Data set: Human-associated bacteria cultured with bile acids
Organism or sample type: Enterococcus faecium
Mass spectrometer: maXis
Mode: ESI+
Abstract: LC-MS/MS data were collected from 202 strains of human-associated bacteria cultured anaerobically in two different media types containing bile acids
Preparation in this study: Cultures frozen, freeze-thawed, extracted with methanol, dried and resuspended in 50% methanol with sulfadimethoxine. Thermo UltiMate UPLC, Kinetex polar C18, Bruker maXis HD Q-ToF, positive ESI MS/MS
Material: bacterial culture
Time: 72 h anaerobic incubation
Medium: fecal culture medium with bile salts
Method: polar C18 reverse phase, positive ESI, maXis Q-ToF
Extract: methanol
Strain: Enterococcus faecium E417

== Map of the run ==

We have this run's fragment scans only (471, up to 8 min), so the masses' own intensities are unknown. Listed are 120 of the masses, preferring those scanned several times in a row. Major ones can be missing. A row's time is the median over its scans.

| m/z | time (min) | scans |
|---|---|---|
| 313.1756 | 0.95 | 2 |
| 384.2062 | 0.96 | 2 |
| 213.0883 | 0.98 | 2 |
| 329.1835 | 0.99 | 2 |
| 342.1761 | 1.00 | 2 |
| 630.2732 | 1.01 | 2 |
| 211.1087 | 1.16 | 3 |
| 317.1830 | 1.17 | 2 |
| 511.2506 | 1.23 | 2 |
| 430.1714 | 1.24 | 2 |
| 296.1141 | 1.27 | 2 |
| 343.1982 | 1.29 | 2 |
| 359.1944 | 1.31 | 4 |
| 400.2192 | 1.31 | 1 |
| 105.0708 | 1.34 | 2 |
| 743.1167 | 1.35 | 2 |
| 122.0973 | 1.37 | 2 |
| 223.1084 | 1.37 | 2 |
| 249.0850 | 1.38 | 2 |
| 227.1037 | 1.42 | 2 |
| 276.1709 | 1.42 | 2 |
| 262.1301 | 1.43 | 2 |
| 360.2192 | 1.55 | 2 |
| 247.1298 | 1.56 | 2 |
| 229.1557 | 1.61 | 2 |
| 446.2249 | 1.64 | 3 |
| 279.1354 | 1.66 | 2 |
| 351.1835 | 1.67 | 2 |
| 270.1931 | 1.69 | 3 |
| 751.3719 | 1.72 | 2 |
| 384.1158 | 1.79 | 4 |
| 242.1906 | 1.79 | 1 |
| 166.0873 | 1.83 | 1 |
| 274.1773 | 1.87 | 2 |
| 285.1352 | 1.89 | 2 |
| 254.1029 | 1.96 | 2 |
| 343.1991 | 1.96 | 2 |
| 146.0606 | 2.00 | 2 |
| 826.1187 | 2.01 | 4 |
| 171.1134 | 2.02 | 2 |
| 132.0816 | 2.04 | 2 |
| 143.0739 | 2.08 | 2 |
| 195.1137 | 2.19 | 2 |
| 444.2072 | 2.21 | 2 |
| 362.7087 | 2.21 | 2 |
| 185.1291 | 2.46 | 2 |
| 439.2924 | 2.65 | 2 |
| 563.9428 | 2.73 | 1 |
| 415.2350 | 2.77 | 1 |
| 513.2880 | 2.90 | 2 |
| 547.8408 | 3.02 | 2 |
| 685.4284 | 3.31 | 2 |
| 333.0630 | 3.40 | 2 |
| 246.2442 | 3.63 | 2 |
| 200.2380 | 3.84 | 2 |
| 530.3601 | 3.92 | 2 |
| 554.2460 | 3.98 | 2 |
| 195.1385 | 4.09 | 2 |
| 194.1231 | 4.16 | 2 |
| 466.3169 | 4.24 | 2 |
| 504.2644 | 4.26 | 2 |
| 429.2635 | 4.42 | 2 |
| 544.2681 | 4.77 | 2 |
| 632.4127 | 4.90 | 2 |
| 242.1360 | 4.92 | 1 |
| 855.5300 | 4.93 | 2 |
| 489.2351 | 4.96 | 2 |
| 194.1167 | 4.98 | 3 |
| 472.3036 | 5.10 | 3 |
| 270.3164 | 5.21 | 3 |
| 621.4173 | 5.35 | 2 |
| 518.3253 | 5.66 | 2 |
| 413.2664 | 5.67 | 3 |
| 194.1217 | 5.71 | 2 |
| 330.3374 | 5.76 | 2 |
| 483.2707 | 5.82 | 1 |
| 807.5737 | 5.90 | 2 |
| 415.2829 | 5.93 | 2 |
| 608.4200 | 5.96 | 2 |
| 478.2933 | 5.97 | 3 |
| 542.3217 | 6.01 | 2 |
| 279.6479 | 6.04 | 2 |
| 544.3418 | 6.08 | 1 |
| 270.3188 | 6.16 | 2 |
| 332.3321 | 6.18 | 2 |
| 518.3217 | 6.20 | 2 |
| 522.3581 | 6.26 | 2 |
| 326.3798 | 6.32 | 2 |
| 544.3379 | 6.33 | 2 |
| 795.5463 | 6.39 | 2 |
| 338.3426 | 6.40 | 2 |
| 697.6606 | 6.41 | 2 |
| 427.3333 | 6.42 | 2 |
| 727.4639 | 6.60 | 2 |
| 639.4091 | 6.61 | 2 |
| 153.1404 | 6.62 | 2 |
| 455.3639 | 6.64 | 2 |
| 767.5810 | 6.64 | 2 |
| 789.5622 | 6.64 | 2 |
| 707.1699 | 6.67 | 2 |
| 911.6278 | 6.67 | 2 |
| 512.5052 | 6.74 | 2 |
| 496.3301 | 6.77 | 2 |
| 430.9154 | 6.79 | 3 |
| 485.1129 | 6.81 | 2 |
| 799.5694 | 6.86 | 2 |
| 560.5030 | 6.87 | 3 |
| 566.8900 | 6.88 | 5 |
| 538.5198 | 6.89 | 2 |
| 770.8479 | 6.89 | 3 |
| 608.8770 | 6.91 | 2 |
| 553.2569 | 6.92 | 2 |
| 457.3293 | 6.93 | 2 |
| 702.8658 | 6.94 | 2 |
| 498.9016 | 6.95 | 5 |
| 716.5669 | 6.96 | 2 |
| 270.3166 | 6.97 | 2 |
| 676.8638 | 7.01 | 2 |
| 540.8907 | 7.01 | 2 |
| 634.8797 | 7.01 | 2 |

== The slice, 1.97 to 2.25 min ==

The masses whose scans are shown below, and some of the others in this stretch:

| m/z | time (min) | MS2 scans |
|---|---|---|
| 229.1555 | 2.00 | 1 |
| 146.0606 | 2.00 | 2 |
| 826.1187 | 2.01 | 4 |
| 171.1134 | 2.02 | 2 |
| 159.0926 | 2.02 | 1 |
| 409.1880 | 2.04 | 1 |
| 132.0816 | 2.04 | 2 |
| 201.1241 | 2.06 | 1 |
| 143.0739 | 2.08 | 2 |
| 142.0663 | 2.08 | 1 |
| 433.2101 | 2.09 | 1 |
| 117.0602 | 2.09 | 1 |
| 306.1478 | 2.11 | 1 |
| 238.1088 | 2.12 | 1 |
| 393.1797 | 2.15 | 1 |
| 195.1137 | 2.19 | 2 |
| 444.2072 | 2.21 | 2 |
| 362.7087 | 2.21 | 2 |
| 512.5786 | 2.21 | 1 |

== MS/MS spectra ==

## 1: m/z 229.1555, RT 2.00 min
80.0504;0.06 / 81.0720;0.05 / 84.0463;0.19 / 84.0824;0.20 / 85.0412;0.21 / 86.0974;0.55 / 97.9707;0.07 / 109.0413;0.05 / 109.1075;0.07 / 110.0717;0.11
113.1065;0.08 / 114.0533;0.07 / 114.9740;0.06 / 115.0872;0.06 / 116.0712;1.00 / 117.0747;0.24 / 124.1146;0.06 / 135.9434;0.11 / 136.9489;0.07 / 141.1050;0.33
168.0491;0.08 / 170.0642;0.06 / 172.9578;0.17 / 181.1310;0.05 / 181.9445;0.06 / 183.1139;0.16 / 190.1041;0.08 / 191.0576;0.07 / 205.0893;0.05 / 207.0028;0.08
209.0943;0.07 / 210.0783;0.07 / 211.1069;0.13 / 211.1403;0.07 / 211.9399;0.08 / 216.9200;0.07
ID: Likely formula C11H20N2O3 ([M+H]+, ion C11H21N2O3+). Estimated probability 0.76. Likely class: Carboxylic acids and derivatives.
Ranked candidates for C11H20N2O3 [M+H]+: H-Ile-Pro-OH, CCC(C)C(N)C(=O)N1CCCC1C(=O)O: 15%; Leucylproline, CC(C)CC(N)C(=O)N1CCCC1C(=O)O: 4%; not listed: 81%
Annotated peaks: 80.0504 C5H6N+; 86.0974 C5H12N+; 115.0872 C5H11N2O+; 116.0712 C5H10NO2+; 183.1139 C9H15N2O2+ (C2H6O lost)

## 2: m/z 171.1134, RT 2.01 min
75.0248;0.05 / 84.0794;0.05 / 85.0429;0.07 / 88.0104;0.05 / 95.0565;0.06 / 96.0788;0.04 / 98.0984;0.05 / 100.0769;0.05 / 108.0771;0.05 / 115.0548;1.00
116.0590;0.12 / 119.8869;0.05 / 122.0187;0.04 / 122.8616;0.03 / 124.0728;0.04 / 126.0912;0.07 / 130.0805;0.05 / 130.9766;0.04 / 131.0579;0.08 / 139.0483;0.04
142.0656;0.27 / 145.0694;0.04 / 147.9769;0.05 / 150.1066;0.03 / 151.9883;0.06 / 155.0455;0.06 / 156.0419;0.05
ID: Tentative composition C8H15N2O2+. Much of the strong signal is not assigned to this ion.

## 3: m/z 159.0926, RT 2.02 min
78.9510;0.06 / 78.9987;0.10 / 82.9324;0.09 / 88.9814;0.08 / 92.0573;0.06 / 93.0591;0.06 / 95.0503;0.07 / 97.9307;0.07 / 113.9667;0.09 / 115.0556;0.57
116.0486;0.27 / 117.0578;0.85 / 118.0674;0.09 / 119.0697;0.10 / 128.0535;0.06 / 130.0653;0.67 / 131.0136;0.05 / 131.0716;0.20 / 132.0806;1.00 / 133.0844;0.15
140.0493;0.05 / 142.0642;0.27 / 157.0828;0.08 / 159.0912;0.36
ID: Likely formula C10H10N2 ([M+H]+, ion C10H11N2+). A better scan would help confirm this. Estimated probability 0.81.
Ranked candidates for C10H10N2 [M+H]+: 1,2,3,4-tetrahydropyrrolo[2,3-b]indole, c1ccc2c3c([nH]c2c1)NCC3: 23%; 4-(1H-pyridin-4-ylidene)-1H-pyridine, C1=CC(=C2C=CNC=C2)C=CN1: 6%; 3-(aziridin-2-yl)-1H-indole, c1ccc2c(C3CN3)c[nH]c2c1: 4%; 1,2,3,4-tetrahydropyrrolo[3,4-b]indole, c1ccc2c3c([nH]c2c1)CNC3: 4%; 2-(1H-indol-3-yl)ethanimine, N=CCc1c[nH]c2ccccc12: 3%; not listed: 60%
Annotated peaks: 115.0556 C9H7+ (CH4N2 lost); 117.0578 C8H7N+•; 130.0653 C9H8N+ (CH3N lost); 132.0806 C9H10N+ (HCN lost); 159.0912 C10H11N2+ (precursor)

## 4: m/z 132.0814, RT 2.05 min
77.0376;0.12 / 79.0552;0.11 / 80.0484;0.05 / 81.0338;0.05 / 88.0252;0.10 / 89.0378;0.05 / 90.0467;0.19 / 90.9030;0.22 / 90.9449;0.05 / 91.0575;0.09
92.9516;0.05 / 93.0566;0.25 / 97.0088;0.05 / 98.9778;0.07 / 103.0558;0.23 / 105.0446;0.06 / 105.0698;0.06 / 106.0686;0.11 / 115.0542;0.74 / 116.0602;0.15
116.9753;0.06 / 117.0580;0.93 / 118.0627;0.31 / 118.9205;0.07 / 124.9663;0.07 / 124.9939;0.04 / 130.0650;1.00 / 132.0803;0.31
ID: Composition C9H10N+; not identified further. A better scan would help confirm this.

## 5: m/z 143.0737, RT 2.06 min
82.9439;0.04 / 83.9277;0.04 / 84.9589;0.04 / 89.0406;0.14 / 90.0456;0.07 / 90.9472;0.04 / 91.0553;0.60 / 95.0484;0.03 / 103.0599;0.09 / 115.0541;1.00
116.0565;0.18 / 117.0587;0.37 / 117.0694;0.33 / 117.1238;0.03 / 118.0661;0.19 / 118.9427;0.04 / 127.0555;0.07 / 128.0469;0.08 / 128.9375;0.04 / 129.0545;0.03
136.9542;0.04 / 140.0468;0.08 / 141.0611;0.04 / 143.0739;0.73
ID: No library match. No formula scored well. Low-mass fragments fit 127.0555 C10H7+, 115.0541 C9H7+.

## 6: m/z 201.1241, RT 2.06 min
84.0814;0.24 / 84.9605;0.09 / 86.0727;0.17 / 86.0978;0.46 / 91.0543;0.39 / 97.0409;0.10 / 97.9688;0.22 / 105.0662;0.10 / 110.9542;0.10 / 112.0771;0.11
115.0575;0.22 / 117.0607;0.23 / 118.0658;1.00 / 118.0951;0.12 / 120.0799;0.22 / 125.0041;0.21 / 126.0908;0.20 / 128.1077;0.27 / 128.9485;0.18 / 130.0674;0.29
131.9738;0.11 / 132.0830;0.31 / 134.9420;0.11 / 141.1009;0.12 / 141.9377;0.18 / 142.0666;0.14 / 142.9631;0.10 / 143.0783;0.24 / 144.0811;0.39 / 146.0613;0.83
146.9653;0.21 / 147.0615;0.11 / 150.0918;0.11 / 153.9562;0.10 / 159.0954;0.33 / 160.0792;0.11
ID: Tentative composition C9H17N2O3+. A better scan would help confirm this. Much of the strong signal is not assigned to this ion.

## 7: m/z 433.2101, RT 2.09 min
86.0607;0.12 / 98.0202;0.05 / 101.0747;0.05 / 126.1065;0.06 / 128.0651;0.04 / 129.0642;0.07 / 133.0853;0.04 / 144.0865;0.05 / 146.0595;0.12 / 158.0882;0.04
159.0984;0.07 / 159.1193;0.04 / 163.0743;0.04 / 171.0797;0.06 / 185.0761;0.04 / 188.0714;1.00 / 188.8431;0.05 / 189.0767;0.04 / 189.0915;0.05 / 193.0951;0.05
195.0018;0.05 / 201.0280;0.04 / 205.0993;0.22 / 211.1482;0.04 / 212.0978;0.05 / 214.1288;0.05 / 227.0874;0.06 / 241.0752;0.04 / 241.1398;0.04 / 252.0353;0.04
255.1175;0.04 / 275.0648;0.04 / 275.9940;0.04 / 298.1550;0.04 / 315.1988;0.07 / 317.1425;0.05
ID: Likely formula C21H28N4O6 ([M+H]+, ion C21H29N4O6+). A better scan would help confirm this. Estimated probability 0.75.
Annotated peaks: 86.0607 C4H8NO+; 146.0595 C7H6N4+•; 188.0714 C11H10NO2+; 189.0915 C12H13O2+; 205.0993 C11H13N2O2+; 227.0874 C18H11+; 241.1398 C8H21N2O6+; 298.1550 C17H20N3O2+; 317.1425 C19H17N4O+

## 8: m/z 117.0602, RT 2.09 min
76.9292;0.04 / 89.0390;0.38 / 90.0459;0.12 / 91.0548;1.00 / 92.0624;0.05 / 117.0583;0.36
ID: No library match. No formula scored well.

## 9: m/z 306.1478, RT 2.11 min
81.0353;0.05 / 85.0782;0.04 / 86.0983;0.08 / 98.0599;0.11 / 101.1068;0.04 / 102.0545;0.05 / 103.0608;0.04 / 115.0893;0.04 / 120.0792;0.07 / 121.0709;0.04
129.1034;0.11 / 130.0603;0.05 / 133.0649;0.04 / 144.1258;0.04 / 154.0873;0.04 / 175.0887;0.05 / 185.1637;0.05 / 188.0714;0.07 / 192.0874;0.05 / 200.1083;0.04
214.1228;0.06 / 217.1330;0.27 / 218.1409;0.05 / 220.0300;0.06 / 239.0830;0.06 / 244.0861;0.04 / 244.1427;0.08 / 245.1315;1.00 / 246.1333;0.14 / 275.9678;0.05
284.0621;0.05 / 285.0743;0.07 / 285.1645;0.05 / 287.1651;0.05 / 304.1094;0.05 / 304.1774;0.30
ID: Tentative composition C12H24N3O4S+. A better scan would help confirm this.

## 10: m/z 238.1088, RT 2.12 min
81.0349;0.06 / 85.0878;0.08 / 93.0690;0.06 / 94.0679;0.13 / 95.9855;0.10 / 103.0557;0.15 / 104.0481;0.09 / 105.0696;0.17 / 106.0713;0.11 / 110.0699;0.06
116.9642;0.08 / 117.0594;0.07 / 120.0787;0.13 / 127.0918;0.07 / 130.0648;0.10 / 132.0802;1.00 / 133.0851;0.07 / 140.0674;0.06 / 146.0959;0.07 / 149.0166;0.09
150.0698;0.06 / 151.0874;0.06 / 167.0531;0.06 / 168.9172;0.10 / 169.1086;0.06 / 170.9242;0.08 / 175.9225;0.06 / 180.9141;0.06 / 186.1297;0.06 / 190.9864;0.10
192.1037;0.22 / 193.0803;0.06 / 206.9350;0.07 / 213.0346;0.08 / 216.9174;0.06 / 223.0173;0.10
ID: Composition C12H16NO4+; not identified further. A better scan would help confirm this.

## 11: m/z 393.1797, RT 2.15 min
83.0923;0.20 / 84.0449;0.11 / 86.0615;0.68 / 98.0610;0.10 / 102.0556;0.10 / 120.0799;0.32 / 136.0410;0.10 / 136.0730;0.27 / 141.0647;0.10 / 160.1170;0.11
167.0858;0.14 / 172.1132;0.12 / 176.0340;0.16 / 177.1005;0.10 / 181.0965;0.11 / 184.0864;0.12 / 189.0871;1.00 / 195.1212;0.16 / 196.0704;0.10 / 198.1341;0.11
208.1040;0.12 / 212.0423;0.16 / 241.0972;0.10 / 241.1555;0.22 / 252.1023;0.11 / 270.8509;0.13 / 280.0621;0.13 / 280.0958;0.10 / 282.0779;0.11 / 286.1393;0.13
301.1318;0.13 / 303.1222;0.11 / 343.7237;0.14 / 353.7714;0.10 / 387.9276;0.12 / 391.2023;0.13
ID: Tentative composition C18H25N4O6+. A better scan would help confirm this. Estimated probability 0.79.
Annotated peaks: 84.0449 C4H6NO+; 86.0615 C4H8NO+; 98.0610 C5H8NO+; 102.0556 C4H8NO2+; 136.0730 C3H10N3O3+; 167.0858 C13H11+; 172.1132 C12H14N+; 176.0340 C7H4N4O2+•; 189.0871 C7H13N2O4+; 241.0972 C14H13N2O2+; 241.1555 C12H21N2O3+; 252.1023 C16H14NO2+; 282.0779 C16H12NO4+; 301.1318 C15H17N4O3+ (C3H8O3 lost); 303.1222 C15H17N3O4+•

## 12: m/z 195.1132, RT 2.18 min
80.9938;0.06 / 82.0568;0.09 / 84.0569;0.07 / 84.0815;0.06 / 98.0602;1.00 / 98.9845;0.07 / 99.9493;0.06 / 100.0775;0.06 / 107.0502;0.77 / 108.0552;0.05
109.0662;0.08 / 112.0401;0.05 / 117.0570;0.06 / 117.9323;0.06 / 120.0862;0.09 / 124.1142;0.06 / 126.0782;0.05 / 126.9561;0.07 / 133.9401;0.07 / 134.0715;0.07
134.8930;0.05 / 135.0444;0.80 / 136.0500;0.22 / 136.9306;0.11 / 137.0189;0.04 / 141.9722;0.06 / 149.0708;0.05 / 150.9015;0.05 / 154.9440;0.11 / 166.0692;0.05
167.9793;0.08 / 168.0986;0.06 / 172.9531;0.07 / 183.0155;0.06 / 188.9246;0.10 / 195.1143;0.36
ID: Composition C10H15N2O2+; not identified further. A better scan would help confirm this. Estimated probability 0.95.
Annotated peaks: 84.0815 C5H10N+; 98.0602 C5H8NO+ (C5H7NO lost); 107.0502 C7H7O+ (C3H8N2O lost); 109.0662 C7H9O+ (C3H6N2O lost); 112.0401 C5H6NO2+ (C5H9N lost); 135.0444 C8H7O2+ (C2H8N2 lost); 149.0708 C8H9N2O+ (C2H6O lost); 195.1143 C10H15N2O2+ (precursor)

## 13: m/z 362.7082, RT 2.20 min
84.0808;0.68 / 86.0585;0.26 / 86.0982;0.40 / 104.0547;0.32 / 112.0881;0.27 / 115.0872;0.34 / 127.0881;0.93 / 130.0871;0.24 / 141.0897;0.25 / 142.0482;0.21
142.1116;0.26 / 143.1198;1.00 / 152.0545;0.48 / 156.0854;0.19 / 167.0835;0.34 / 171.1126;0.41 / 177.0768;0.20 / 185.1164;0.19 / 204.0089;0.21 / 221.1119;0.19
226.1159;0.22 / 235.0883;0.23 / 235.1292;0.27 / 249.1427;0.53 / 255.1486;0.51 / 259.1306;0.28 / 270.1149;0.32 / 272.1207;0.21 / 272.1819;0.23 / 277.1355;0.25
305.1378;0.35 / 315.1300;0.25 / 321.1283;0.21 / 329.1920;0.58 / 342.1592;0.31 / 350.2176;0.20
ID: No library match. No formula scored well. Low-mass fragments fit 127.0881 C6H11N2O+, 115.0872 C5H11N2O+, 84.0808 C5H10N+. Commonly read as 84.0808 (lysine or pipecolate immonium), though other structures fit.

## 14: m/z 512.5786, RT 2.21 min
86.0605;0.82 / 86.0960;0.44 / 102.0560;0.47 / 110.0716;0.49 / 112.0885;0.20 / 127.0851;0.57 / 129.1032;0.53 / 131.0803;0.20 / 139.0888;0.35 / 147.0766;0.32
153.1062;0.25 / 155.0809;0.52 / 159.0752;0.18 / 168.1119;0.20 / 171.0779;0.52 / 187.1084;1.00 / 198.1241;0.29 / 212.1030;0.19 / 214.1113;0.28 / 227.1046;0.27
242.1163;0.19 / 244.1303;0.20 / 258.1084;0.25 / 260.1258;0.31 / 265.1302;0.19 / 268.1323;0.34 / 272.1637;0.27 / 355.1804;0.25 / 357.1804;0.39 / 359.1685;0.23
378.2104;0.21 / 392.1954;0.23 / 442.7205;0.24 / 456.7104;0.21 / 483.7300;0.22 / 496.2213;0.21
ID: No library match. No formula scored well. Low-mass fragments fit 147.0766 C5H11N2O3+, 129.1032 C6H13N2O+, 110.0716 C5H8N3+, 102.0560 C4H8NO2+, 86.0960 C5H12N+, 86.0605 C4H8NO+. Commonly read as 110.0716 (histidine immonium), 86.0960 (leucine or isoleucine immonium), though other structures fit.

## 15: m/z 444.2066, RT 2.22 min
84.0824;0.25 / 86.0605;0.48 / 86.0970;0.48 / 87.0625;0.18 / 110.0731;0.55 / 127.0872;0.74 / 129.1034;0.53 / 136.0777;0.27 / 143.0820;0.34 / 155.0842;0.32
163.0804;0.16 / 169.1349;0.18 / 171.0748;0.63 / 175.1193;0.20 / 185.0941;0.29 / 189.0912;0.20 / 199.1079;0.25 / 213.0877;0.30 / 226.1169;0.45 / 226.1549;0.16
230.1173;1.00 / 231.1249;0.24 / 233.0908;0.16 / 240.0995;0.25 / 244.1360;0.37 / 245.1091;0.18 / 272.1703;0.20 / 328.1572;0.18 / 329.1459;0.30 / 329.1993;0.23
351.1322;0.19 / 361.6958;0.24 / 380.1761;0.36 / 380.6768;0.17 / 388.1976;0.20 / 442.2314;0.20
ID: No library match. No formula scored well. Low-mass fragments fit 169.1349 C9H17N2O+, 143.0820 C6H11N2O2+, 129.1034 C6H13N2O+, 86.0970 C5H12N+, 86.0605 C4H8NO+. Commonly read as 86.0970 (leucine or isoleucine immonium), though other structures fit.

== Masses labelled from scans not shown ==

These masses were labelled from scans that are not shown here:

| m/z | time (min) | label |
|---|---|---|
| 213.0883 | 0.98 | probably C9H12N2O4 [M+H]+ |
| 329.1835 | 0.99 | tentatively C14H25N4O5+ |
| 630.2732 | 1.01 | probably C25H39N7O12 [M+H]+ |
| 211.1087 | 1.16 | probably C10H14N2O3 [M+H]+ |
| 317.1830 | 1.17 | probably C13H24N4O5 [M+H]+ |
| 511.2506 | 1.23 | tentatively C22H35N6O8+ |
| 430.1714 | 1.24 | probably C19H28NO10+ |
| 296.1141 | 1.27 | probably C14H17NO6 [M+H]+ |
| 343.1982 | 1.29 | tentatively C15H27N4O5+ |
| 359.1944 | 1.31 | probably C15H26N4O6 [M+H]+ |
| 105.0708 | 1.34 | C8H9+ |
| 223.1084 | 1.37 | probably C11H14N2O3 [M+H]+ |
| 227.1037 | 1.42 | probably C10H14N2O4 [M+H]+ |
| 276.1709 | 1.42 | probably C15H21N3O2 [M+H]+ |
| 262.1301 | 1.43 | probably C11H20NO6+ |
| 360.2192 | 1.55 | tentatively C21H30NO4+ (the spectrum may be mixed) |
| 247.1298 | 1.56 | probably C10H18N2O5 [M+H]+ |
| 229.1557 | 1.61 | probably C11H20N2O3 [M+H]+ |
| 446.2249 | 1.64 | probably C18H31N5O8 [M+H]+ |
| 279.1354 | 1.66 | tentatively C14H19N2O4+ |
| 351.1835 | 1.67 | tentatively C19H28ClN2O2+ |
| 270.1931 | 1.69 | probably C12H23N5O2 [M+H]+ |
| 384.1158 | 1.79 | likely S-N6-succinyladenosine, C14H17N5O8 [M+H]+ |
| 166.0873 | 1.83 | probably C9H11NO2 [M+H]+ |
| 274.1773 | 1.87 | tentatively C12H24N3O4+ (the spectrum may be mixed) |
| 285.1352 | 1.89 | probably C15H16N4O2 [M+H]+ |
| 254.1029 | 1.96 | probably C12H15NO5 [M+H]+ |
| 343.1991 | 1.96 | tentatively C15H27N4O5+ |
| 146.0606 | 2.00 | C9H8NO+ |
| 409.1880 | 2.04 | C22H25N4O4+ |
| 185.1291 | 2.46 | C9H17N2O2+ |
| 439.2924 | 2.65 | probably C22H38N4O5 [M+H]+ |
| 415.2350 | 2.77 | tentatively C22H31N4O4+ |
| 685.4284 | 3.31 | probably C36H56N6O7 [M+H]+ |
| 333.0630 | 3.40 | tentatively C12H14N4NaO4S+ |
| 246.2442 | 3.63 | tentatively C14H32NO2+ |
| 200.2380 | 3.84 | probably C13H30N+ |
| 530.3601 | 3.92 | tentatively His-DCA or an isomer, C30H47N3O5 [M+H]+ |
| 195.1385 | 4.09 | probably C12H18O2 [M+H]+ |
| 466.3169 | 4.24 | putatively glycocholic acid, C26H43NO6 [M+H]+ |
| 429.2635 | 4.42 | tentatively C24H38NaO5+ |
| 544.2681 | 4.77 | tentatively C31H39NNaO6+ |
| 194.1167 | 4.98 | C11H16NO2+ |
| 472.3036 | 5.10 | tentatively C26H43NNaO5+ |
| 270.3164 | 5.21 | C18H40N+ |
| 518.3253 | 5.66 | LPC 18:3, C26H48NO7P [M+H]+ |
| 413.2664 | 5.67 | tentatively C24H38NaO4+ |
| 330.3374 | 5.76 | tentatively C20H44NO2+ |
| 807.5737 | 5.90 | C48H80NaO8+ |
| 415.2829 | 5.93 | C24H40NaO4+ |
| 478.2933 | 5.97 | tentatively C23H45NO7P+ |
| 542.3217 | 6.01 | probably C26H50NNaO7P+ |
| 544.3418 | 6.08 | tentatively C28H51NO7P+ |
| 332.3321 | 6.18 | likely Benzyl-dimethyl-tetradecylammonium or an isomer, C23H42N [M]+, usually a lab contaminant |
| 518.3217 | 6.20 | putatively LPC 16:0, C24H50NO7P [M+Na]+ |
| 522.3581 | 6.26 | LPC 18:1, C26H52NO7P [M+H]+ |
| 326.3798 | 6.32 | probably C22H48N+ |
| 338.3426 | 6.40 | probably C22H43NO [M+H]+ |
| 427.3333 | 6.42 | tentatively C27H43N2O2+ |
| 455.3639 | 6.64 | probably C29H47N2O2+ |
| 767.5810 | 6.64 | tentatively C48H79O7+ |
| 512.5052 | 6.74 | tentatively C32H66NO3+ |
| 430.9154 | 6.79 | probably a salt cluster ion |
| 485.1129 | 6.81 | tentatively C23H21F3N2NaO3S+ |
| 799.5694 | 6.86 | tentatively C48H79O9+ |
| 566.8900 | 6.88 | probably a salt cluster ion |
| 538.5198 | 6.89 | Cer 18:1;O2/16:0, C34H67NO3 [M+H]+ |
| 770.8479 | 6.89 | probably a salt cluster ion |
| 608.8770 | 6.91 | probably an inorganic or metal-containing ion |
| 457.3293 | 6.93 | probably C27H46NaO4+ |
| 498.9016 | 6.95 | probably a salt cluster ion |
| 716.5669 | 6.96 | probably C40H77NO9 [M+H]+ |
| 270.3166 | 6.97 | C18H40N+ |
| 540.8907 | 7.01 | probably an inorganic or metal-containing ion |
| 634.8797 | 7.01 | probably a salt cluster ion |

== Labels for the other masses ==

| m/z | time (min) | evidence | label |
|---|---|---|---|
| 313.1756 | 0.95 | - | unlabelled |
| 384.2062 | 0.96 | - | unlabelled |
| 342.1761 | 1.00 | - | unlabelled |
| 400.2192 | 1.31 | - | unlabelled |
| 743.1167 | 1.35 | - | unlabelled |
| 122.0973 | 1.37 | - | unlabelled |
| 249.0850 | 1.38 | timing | probably [M+Na]+ of the molecule that gives 227.1037 (C10H14N2O4) |
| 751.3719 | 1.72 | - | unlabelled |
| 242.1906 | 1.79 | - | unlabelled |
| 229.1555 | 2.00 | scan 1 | probably C11H20N2O3 [M+H]+ |
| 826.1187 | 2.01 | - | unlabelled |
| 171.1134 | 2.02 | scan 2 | tentatively C8H15N2O2+ (the spectrum may be mixed) |
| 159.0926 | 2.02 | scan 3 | probably C10H10N2 [M+H]+ |
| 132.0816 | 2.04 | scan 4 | probably C9H10N+ |
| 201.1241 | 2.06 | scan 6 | tentatively C9H17N2O3+ (the spectrum may be mixed) |
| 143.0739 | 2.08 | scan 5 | unlabelled |
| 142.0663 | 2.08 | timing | probably [M+H-NH3]+ of the molecule that gives 159.0926 (C10H10N2) |
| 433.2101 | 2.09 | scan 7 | probably C21H28N4O6 [M+H]+ |
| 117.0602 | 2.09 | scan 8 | unlabelled |
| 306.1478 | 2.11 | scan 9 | tentatively C12H24N3O4S+ |
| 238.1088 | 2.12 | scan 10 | probably C12H16NO4+ |
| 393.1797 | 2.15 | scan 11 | tentatively C18H25N4O6+ |
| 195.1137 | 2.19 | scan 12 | probably C10H15N2O2+ |
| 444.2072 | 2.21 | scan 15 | unlabelled |
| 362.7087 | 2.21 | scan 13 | unlabelled |
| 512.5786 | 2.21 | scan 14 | unlabelled |
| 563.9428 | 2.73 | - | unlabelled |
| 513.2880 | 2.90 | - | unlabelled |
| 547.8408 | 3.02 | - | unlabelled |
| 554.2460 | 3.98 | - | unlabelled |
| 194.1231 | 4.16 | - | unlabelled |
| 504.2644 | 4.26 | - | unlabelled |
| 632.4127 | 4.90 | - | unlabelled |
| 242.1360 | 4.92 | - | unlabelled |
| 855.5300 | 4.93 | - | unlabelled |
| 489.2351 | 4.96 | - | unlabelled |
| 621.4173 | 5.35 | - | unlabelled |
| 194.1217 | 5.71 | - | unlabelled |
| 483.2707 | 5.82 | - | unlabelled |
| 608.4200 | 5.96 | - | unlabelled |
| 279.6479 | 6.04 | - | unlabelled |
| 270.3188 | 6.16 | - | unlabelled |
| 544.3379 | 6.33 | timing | probably [M+Na]+ of the molecule that gives 522.3581 (LPC 18:1) |
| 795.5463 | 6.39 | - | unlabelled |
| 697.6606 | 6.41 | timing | probably [2M+Na]+ of the molecule that gives 338.3426 (C22H43NO) |
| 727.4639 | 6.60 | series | likely an ethoxylated polymer, one of a series 44.026 Da apart in neutral mass |
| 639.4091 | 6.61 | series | likely an ethoxylated polymer, one of a series 44.026 Da apart in neutral mass |
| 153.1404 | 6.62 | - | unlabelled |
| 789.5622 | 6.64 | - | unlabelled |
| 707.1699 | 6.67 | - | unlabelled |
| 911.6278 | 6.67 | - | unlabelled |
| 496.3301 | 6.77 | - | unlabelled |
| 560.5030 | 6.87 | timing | probably [M+Na]+ of the molecule that gives 538.5198 (Cer 18:1;O2/16:0) |
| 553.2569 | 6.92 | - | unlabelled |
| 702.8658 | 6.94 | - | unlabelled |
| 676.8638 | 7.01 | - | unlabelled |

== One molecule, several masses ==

- At 1.42 min, 2 masses probably come from one molecule, C10H14N2O4: 227.1037 [M+H]+ and 249.0850 [M+Na]+.
- At 2.02 min, 2 masses probably come from one molecule, C10H10N2: 159.0926 [M+H]+ and 142.0663 [M+H-NH3]+.
- At 6.26 min, 2 masses probably come from one molecule, LPC 18:1 (C26H52NO7P): 522.3581 [M+H]+ and 544.3379 [M+Na]+.
- At 6.40 min, 2 masses probably come from one molecule, C22H43NO: 338.3426 [M+H]+ and 697.6606 [2M+Na]+.
- At 6.89 min, 2 masses probably come from one molecule, Cer 18:1;O2/16:0 (C34H67NO3): 538.5198 [M+H]+ and 560.5030 [M+Na]+.